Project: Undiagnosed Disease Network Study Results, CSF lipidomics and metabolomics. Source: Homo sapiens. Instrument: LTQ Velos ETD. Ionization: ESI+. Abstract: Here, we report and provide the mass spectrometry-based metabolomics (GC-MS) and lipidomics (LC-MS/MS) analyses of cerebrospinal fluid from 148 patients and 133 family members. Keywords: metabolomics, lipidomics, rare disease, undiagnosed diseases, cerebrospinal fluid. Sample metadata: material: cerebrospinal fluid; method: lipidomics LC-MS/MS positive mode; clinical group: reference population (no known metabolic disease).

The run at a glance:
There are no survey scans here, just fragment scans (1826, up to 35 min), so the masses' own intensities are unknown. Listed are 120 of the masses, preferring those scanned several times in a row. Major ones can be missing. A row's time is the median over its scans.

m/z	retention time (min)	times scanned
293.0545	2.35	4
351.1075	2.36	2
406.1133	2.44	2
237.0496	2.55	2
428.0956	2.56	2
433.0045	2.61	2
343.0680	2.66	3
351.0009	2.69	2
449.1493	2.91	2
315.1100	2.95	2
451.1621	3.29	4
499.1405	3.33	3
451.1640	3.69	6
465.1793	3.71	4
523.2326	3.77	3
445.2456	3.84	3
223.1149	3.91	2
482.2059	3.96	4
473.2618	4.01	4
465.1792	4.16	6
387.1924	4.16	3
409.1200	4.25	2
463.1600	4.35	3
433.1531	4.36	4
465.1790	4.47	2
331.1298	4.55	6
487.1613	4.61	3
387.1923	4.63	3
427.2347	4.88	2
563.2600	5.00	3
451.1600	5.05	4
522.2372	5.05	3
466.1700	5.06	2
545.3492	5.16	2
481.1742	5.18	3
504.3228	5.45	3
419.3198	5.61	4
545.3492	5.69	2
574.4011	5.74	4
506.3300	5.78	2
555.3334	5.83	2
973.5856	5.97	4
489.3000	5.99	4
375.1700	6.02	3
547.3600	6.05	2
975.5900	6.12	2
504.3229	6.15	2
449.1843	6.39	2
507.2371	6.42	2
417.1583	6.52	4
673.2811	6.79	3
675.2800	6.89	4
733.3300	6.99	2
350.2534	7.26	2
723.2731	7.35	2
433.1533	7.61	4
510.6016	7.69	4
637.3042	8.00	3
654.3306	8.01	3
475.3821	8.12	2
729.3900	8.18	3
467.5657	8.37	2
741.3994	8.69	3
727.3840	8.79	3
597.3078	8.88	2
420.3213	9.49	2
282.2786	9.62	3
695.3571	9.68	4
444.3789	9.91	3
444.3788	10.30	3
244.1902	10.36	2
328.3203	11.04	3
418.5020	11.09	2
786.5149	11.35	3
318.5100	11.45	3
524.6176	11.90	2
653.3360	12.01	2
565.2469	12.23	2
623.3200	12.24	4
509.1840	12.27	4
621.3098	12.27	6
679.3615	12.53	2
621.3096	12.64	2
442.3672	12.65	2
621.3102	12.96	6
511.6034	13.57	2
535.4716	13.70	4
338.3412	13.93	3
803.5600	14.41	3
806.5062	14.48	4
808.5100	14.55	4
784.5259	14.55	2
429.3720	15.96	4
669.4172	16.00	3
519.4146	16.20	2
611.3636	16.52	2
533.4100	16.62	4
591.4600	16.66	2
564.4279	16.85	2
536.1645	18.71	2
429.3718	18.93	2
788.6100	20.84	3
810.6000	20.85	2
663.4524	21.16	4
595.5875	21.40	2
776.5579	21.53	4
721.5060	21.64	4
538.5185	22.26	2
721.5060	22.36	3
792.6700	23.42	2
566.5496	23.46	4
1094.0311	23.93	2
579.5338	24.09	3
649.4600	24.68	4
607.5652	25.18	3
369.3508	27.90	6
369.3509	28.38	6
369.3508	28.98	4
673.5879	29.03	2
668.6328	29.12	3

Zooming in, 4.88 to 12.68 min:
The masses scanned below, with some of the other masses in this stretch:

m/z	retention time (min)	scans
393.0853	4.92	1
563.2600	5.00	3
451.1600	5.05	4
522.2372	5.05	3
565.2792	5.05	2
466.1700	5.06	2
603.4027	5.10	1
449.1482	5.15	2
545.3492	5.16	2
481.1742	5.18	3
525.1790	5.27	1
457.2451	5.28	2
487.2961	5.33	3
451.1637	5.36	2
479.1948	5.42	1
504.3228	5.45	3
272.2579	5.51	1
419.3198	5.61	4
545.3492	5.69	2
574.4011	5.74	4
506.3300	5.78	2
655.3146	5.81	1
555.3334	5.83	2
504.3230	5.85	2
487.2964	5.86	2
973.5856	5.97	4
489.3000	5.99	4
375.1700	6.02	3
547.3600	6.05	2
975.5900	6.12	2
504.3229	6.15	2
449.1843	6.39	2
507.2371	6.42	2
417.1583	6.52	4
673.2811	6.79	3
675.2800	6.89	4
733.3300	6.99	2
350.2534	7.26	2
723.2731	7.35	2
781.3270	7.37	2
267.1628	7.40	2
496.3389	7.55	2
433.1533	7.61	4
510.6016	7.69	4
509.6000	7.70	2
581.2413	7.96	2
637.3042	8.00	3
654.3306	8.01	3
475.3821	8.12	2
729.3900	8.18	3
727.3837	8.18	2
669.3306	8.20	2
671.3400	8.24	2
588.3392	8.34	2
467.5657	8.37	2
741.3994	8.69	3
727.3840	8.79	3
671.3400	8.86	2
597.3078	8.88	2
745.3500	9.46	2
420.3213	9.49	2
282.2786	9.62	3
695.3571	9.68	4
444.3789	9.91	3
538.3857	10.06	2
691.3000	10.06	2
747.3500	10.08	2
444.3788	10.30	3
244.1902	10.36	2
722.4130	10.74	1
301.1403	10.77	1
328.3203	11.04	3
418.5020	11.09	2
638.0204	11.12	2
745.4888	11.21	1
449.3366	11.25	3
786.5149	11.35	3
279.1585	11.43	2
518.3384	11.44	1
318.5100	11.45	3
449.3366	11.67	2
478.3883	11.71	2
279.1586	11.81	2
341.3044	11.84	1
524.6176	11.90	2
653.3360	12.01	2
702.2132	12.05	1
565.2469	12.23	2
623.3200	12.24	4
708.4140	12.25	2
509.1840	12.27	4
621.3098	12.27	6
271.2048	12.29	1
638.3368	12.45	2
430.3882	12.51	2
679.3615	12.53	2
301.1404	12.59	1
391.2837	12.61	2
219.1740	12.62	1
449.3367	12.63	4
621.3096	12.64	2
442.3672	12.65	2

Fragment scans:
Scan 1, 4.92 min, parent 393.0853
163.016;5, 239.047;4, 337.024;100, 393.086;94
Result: Mass differences fit C4H8 to 337.024. Ranked ion formulas (unconfirmed): C15H23O8P2+, score 0.52; C20H19NaO5P+, score 0.16. If right, neutral C15H22O8P2, [M+H]+. If C15H23O8P2+: fragments: 337.024 C11H15O8P2+, 239.047 C11H12O4P+, 163.016 C5H8O4P+.

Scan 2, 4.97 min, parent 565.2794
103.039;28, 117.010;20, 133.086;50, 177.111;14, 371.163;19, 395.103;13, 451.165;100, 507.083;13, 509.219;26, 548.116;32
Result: Mass differences fit C4H8 to 509.219. Small ions: 133.086 C6H13O3+, 103.039 C4H7O3+. Commonly read as 133.086 (polyethylene glycol unit), though other structures fit.

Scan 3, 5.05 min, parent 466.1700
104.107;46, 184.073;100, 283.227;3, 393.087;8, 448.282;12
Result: Small ions: 104.107 C5H14NO+. Commonly read as 104.107 (choline), though other structures fit. Ranked ion formulas (unconfirmed): C22H28NO10+, score 0.65; C19H30N3NaO7P+, score 0.09.

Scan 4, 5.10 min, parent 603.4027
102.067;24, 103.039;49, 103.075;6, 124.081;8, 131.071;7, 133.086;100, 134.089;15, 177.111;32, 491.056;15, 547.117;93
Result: Small ions: 133.086 C6H13O3+, 131.071 C6H11O3+, 103.075 C5H11O2+, 103.039 C4H7O3+. Commonly read as 133.086 (polyethylene glycol unit), though other structures fit.

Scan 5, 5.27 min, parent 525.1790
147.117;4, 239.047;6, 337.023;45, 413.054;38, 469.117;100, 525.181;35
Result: Tentative composition C25H35O8P2+.
Structure candidates for C25H34O8P2 [M+H]+, most likely first:
  0.13 CC(C)(C)c1ccc(OP2(=O)OCC3(COP(=O)(Oc4ccccc4)OC3)CO2)c(C(C)(C)C)c1 (in silico)
  0.87 none of these
Fragment ions:
  525.181 C25H35O8P2+ precursor
  469.117 C21H27O8P2+ (C4H8 lost)
  413.054 C17H19O8P2+ (C8H16 lost)
  337.023 C11H15O8P2+ (C14H20 lost)
  239.047 C11H12O4P+
  147.117 C11H15+

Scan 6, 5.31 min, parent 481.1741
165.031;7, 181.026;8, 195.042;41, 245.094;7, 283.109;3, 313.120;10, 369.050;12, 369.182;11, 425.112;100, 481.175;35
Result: Mass differences fit C4H8 to 425.112. Ranked ion formulas (unconfirmed): C20H35O9P2+, score 0.41; C25H31NaO6P+, score 0.19.

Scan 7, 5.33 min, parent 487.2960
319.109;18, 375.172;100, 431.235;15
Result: Tentatively CC(C)(C)c1cc2c(c(C(C)(C)C)c1)OP(=O)(O)Oc1c(cc(C(C)(C)C)cc1C(C)(C)C)C2 (C29H43O4P, [M+H]+). Class: Organic phosphoric acids and derivatives.
Structure candidates for C29H43O4P [M+H]+, most likely first:
  0.54 CC(C)(C)c1cc2c(c(C(C)(C)C)c1)OP(=O)(O)Oc1c(cc(C(C)(C)C)cc1C(C)(C)C)C2
  0.04 CC(C)(C)c1ccc2c(C(C)(C)C)c1Cc1c(C(C)(C)C)ccc(c1C(C)(C)C)OP(=O)(O)O2
  0.04 COP1(=O)Oc2c(cc(C(C)(C)C)cc2C(C)(C)C)-c2cc(C(C)(C)C)cc(C(C)(C)C)c2O1
  0.04 CC(C)(C)c1cc2c(c(C(C)(C)C)c1)Cc1c(cc(C(C)(C)C)cc1C(C)(C)C)OP(=O)(O)O2
  0.34 none of these
Fragment ions:
  431.235 C25H36O4P+ (C4H8 lost)
  375.172 C21H28O4P+ (C8H16 lost)
  319.109 C17H20O4P+ (C12H24 lost)

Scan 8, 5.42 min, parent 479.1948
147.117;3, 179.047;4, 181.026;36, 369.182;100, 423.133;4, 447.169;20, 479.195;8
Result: Mass differences fit CH4O to 447.169. Ranked ion formulas (unconfirmed): C21H37O8P2+, score 0.41; C26H33NaO5P+, score 0.10.

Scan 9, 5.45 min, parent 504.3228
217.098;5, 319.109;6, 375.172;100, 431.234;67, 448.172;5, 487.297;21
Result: Tentative composition C29H47NO4P+.
Structure candidates for C29H43O4P [M+NH4]+, most likely first:
  0.47 CC(C)(C)c1cc2c(c(C(C)(C)C)c1)OP(=O)(O)Oc1c(cc(C(C)(C)C)cc1C(C)(C)C)C2
  0.53 none of these
Fragment ions:
  487.297 C29H44O4P+ (NH3 lost)
  431.234 C25H36O4P+ (C4H11N lost)
  375.172 C21H28O4P+ (C8H19N lost)
  319.109 C17H20O4P+ (C12H27N lost)
  217.098 C10H18O3P+

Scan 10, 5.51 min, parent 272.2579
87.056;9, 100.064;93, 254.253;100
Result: The ion is C16H34NO2+.

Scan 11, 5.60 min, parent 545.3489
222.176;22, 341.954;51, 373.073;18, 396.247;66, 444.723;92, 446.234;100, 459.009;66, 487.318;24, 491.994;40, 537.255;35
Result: Tentative composition C31H50N2O4P+. Another ion of the same compound would help confirm this. Some main peaks are unassigned, so the spectrum may be mixed.

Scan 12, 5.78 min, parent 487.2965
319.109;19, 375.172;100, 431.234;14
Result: Tentatively CC(C)(C)c1cc2c(c(C(C)(C)C)c1)OP(=O)(O)Oc1c(cc(C(C)(C)C)cc1C(C)(C)C)C2 (C29H43O4P, [M+H]+).
Structure candidates for C29H43O4P [M+H]+, most likely first:
  0.54 CC(C)(C)c1cc2c(c(C(C)(C)C)c1)OP(=O)(O)Oc1c(cc(C(C)(C)C)cc1C(C)(C)C)C2
  0.04 CC(C)(C)c1ccc2c(C(C)(C)C)c1Cc1c(C(C)(C)C)ccc(c1C(C)(C)C)OP(=O)(O)O2
  0.04 COP1(=O)Oc2c(cc(C(C)(C)C)cc2C(C)(C)C)-c2cc(C(C)(C)C)cc(C(C)(C)C)c2O1
  0.04 CC(C)(C)c1cc2c(c(C(C)(C)C)c1)Cc1c(cc(C(C)(C)C)cc1C(C)(C)C)OP(=O)(O)O2
  0.34 none of these
Fragment ions:
  431.234 C25H36O4P+ (C4H8 lost)
  375.172 C21H28O4P+ (C8H16 lost)
  319.109 C17H20O4P+ (C12H24 lost)

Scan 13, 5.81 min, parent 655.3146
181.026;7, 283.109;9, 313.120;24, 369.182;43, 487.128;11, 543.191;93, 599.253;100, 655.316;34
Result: Mass differences fit C4H8 to 599.253. Ranked ion formulas (unconfirmed): C40H44N2NaO5+, score 0.22.

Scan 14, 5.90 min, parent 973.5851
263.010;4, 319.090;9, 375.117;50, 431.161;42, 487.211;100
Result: Tentative composition C58H87O8P2+. A better scan would help confirm this.

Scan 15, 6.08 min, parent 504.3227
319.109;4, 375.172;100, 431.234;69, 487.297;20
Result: Tentative composition C29H47NO4P+.
Structure candidates for C29H43O4P [M+NH4]+, most likely first:
  0.47 CC(C)(C)c1cc2c(c(C(C)(C)C)c1)OP(=O)(O)Oc1c(cc(C(C)(C)C)cc1C(C)(C)C)C2
  0.53 none of these
Fragment ions:
  487.297 C29H44O4P+ (NH3 lost)
  431.234 C25H36O4P+ (C4H11N lost)
  375.172 C21H28O4P+ (C8H19N lost)
  319.109 C17H20O4P+ (C12H27N lost)

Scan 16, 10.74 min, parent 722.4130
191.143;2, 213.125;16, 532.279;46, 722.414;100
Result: Tentatively Antioxidant TH-1790, Cc1cc(C(C)(C)C)c(O)c(C)c1Cn1c(=O)n(Cc2c(C)cc(C(C)(C)C)c(O)c2C)c(=O)n(Cc2c(C)cc(C(C)(C)C)c(O)c2C)c1=O (C42H57N3O6, [M+Na]+).
Structure candidates for C42H57N3O6 [M+Na]+, most likely first:
  0.57 Antioxidant TH-1790, Cc1cc(C(C)(C)C)c(O)c(C)c1Cn1c(=O)n(Cc2c(C)cc(C(C)(C)C)c(O)c2C)c(=O)n(Cc2c(C)cc(C(C)(C)C)c(O)c2C)c1=O
  0.04 CCc1cc(Cn2c(=O)n(Cc3cc(CC)c(O)c(C(C)(C)C)c3)c(=O)n(Cc3cc(CC)c(O)c(C(C)(C)C)c3)c2=O)cc(C(C)(C)C)c1O
  0.04 CC(C)c1cc(Cn2c(=O)n(Cc3cc(C(C)C)c(O)c(C(C)C)c3)c(=O)n(Cc3cc(C(C)C)c(O)c(C(C)C)c3)c2=O)cc(C(C)C)c1O
  0.35 none of these
Fragment ions:
  722.414 C42H57N3NaO6+ precursor
  532.279 C29H39N3NaO5+ (C13H18O lost)
  213.125 C13H18NaO+
  191.143 C13H19O+

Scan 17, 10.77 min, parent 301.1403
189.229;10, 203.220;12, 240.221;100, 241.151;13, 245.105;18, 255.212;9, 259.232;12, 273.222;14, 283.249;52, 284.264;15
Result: The ion is C16H22NaO4+. Another ion of the same compound would help confirm this.

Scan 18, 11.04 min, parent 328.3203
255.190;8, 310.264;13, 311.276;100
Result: The ion is C20H42NO2+. Some main peaks are unassigned, so the spectrum may be mixed.

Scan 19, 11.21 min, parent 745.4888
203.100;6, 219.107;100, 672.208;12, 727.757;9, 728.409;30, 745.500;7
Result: Tentative composition C44H65N4O6+. Another ion of the same compound would help confirm this.

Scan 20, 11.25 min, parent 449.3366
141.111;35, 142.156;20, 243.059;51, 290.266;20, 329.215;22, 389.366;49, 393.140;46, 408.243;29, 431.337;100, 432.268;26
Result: Tentative composition C26H45N2O4+. A better scan would help confirm this. Some main peaks are unassigned, so the spectrum may be mixed.

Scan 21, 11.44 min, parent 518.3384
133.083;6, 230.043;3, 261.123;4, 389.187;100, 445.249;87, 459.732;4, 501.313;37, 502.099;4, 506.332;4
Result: Tentative composition C30H49NO4P+. Another ion of the same compound would help confirm this.
Fragment ions:
  501.313 C30H46O4P+ (NH3 lost)
  445.249 C26H38O4P+ (C4H11N lost)
  389.187 C22H30O4P+ (C8H19N lost)

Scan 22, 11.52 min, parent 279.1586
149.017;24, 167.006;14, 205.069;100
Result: Tentative composition C16H23O4+. Some main peaks are unassigned, so the spectrum may be mixed.

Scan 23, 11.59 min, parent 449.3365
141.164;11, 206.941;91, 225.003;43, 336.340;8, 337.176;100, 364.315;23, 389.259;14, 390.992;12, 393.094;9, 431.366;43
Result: Tentative composition C26H45N2O4+. A better scan would help confirm this. Some main peaks are unassigned, so the spectrum may be mixed.

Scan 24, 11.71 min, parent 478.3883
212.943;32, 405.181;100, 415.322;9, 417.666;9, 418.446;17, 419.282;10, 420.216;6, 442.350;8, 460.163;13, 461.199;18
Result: Tentative composition C29H52NO4+. Some main peaks are unassigned, so the spectrum may be mixed.

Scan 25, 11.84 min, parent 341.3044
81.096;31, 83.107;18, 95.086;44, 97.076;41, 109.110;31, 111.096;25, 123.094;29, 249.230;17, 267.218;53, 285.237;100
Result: Tentative composition C21H41O3+. A better scan would help confirm this. Some main peaks are unassigned, so the spectrum may be mixed.

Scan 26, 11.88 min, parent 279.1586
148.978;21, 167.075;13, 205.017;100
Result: The ion is C16H23O4+. A better scan would help confirm this. Some main peaks are unassigned, so the spectrum may be mixed.

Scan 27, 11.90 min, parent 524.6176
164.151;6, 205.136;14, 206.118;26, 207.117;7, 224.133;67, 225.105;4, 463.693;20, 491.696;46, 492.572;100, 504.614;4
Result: Likely inorganic or metal-containing ion. A better scan would help confirm this.

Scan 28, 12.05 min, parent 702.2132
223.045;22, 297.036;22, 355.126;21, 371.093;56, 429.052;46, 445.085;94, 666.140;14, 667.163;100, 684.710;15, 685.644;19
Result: Likely siloxane background ion. A better scan would help confirm this.

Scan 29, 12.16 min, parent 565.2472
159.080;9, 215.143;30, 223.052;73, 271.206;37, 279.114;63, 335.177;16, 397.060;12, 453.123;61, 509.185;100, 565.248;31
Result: Tentative composition C29H43O7P2+.
Fragment ions:
  565.248 C29H43O7P2+ precursor
  509.185 C25H35O7P2+ (C4H8 lost)
  453.123 C21H27O7P2+ (C8H16 lost)
  397.060 C17H19O7P2+ (C12H24 lost)
  335.177 C19H28O3P+
  279.114 C15H20O3P+
  271.206 C19H27O+
  223.052 C11H12O3P+
  215.143 C15H19O+
  159.080 C11H11O+

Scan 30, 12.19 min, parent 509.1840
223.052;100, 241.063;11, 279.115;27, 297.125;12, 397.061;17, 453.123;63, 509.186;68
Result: Likely metal adduct ion.

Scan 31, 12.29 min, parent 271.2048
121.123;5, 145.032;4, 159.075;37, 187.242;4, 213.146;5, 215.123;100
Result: The ion is C19H27O+. A better scan would help confirm this. Some main peaks are unassigned, so the spectrum may be mixed.

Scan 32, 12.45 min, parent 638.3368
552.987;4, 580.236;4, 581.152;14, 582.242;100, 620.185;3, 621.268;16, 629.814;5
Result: Tentative composition C33H54NO7P2+. Another ion of the same compound would help confirm this. Some main peaks are unassigned, so the spectrum may be mixed.

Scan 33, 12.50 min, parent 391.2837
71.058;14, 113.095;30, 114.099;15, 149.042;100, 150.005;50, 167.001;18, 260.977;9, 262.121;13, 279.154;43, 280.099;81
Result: Tentative composition C24H39O4+. Some main peaks are unassigned, so the spectrum may be mixed.

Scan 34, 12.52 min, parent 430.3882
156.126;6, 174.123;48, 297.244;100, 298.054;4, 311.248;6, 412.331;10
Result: The ion is C25H52NO4+. A better scan would help confirm this. Some main peaks are unassigned, so the spectrum may be mixed.

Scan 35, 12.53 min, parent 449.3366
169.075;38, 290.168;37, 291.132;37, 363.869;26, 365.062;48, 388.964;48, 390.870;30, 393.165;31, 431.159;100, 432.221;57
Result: Tentative composition C26H45N2O4+. A better scan would help confirm this. Some main peaks are unassigned, so the spectrum may be mixed.

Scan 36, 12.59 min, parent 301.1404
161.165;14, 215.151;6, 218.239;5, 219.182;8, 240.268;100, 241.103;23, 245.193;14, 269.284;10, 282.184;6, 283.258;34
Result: The ion is C16H22NaO4+. A better scan would help confirm this.

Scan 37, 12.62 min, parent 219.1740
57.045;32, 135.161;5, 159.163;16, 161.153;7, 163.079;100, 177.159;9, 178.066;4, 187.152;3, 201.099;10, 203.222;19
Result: Tentative composition C15H23O+. A better scan would help confirm this. Some main peaks are unassigned, so the spectrum may be mixed.

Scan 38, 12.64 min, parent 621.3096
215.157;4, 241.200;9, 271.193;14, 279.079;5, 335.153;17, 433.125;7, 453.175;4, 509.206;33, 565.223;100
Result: The ion is C33H51O7P2+. A better scan would help confirm this. Some main peaks are unassigned, so the spectrum may be mixed.

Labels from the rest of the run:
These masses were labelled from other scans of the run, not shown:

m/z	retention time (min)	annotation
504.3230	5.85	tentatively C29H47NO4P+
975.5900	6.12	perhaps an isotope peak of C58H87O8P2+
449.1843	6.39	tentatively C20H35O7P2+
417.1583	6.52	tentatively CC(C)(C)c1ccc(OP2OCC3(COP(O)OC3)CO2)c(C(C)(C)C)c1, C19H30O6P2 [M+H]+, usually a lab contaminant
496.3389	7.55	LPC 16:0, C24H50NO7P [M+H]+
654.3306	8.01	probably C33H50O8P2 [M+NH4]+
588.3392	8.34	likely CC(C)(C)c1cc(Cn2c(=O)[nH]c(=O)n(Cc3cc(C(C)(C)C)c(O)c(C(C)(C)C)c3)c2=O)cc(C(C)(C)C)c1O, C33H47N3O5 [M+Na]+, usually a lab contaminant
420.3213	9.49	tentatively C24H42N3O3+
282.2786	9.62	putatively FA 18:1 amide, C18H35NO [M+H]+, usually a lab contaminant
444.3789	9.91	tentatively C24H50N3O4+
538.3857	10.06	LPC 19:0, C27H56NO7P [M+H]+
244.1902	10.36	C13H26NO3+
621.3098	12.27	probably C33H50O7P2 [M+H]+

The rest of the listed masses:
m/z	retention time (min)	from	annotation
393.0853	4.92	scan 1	no label
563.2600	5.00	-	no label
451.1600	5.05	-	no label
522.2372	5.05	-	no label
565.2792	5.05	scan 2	no label
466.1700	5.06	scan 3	no label
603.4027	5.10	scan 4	no label
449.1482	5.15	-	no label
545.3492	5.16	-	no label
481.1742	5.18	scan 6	no label
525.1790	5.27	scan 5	tentatively C25H35O8P2+
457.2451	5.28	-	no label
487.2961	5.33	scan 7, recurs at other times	tentatively CC(C)(C)c1cc2c(c(C(C)(C)C)c1)OP(=O)(O)Oc1c(cc(C(C)(C)C)cc1C(C)(C)C)C2, C29H43O4P [M+H]+, usually a lab contaminant (perhaps background, or a peak's tail)
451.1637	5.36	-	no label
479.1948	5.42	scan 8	no label
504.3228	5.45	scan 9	tentatively C29H47NO4P+
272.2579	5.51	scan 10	probably C16H34NO2+
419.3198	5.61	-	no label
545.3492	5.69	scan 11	tentatively C31H50N2O4P+ (the spectrum may be mixed)
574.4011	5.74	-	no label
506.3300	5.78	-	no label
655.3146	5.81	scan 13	no label
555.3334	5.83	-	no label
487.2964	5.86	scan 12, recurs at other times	tentatively CC(C)(C)c1cc2c(c(C(C)(C)C)c1)OP(=O)(O)Oc1c(cc(C(C)(C)C)cc1C(C)(C)C)C2, C29H43O4P [M+H]+, usually a lab contaminant (perhaps background, or a peak's tail)
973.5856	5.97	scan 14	tentatively C58H87O8P2+
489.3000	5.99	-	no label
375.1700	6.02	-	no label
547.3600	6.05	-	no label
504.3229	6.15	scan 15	tentatively C29H47NO4P+
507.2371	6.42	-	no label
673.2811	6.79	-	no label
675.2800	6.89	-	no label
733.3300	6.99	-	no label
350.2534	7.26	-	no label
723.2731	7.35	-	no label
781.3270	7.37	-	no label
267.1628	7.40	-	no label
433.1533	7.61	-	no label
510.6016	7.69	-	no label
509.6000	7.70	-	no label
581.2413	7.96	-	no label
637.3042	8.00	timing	probably [M+H]+ of the molecule that gives 654.3306 (C33H50O8P2)
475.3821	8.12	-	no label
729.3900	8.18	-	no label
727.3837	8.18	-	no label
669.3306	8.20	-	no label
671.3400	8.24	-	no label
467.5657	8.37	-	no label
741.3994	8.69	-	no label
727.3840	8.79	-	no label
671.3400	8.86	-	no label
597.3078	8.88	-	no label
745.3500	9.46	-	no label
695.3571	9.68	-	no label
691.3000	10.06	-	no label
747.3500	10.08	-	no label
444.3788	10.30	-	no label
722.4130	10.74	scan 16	tentatively Antioxidant TH-1790, C42H57N3O6 [M+Na]+, usually a lab contaminant
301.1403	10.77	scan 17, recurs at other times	probably C16H22NaO4+ (perhaps background, or a peak's tail)
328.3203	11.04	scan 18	probably C20H42NO2+ (the spectrum may be mixed)
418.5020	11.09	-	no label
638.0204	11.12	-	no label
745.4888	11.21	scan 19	tentatively C44H65N4O6+
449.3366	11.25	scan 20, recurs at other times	tentatively C26H45N2O4+ (the spectrum may be mixed) (perhaps background, or a peak's tail)
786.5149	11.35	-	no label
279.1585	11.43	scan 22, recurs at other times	tentatively C16H23O4+ (the spectrum may be mixed) (perhaps background, or a peak's tail)
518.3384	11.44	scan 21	tentatively C30H49NO4P+
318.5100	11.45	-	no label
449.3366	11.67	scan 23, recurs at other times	tentatively C26H45N2O4+ (the spectrum may be mixed) (perhaps background, or a peak's tail)
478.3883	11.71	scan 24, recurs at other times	tentatively C29H52NO4+ (the spectrum may be mixed) (perhaps background, or a peak's tail)
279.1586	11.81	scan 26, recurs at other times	probably C16H23O4+ (the spectrum may be mixed) (perhaps background, or a peak's tail)
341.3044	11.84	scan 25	tentatively C21H41O3+ (the spectrum may be mixed)
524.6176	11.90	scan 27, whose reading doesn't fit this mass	no label
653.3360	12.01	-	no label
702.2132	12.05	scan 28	probably a siloxane background ion
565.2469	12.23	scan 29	tentatively C29H43O7P2+
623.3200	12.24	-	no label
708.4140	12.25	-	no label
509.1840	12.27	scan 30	probably a metal adduct ion
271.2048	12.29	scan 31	probably C19H27O+ (the spectrum may be mixed)
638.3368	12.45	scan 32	tentatively C33H54NO7P2+ (the spectrum may be mixed)
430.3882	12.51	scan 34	probably C25H52NO4+ (the spectrum may be mixed)
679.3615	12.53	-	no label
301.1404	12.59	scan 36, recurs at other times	probably C16H22NaO4+ (perhaps background, or a peak's tail)
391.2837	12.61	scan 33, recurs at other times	tentatively C24H39O4+ (the spectrum may be mixed) (perhaps background, or a peak's tail)
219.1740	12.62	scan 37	tentatively C15H23O+ (the spectrum may be mixed)
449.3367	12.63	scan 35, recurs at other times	tentatively C26H45N2O4+ (the spectrum may be mixed) (perhaps background, or a peak's tail)
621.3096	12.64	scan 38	probably C33H51O7P2+ (the spectrum may be mixed)
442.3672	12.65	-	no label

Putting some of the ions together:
- At 8.01 min, 2 masses probably come from one molecule, C33H50O8P2: 654.3306 [M+NH4]+ and 637.3042 [M+H]+.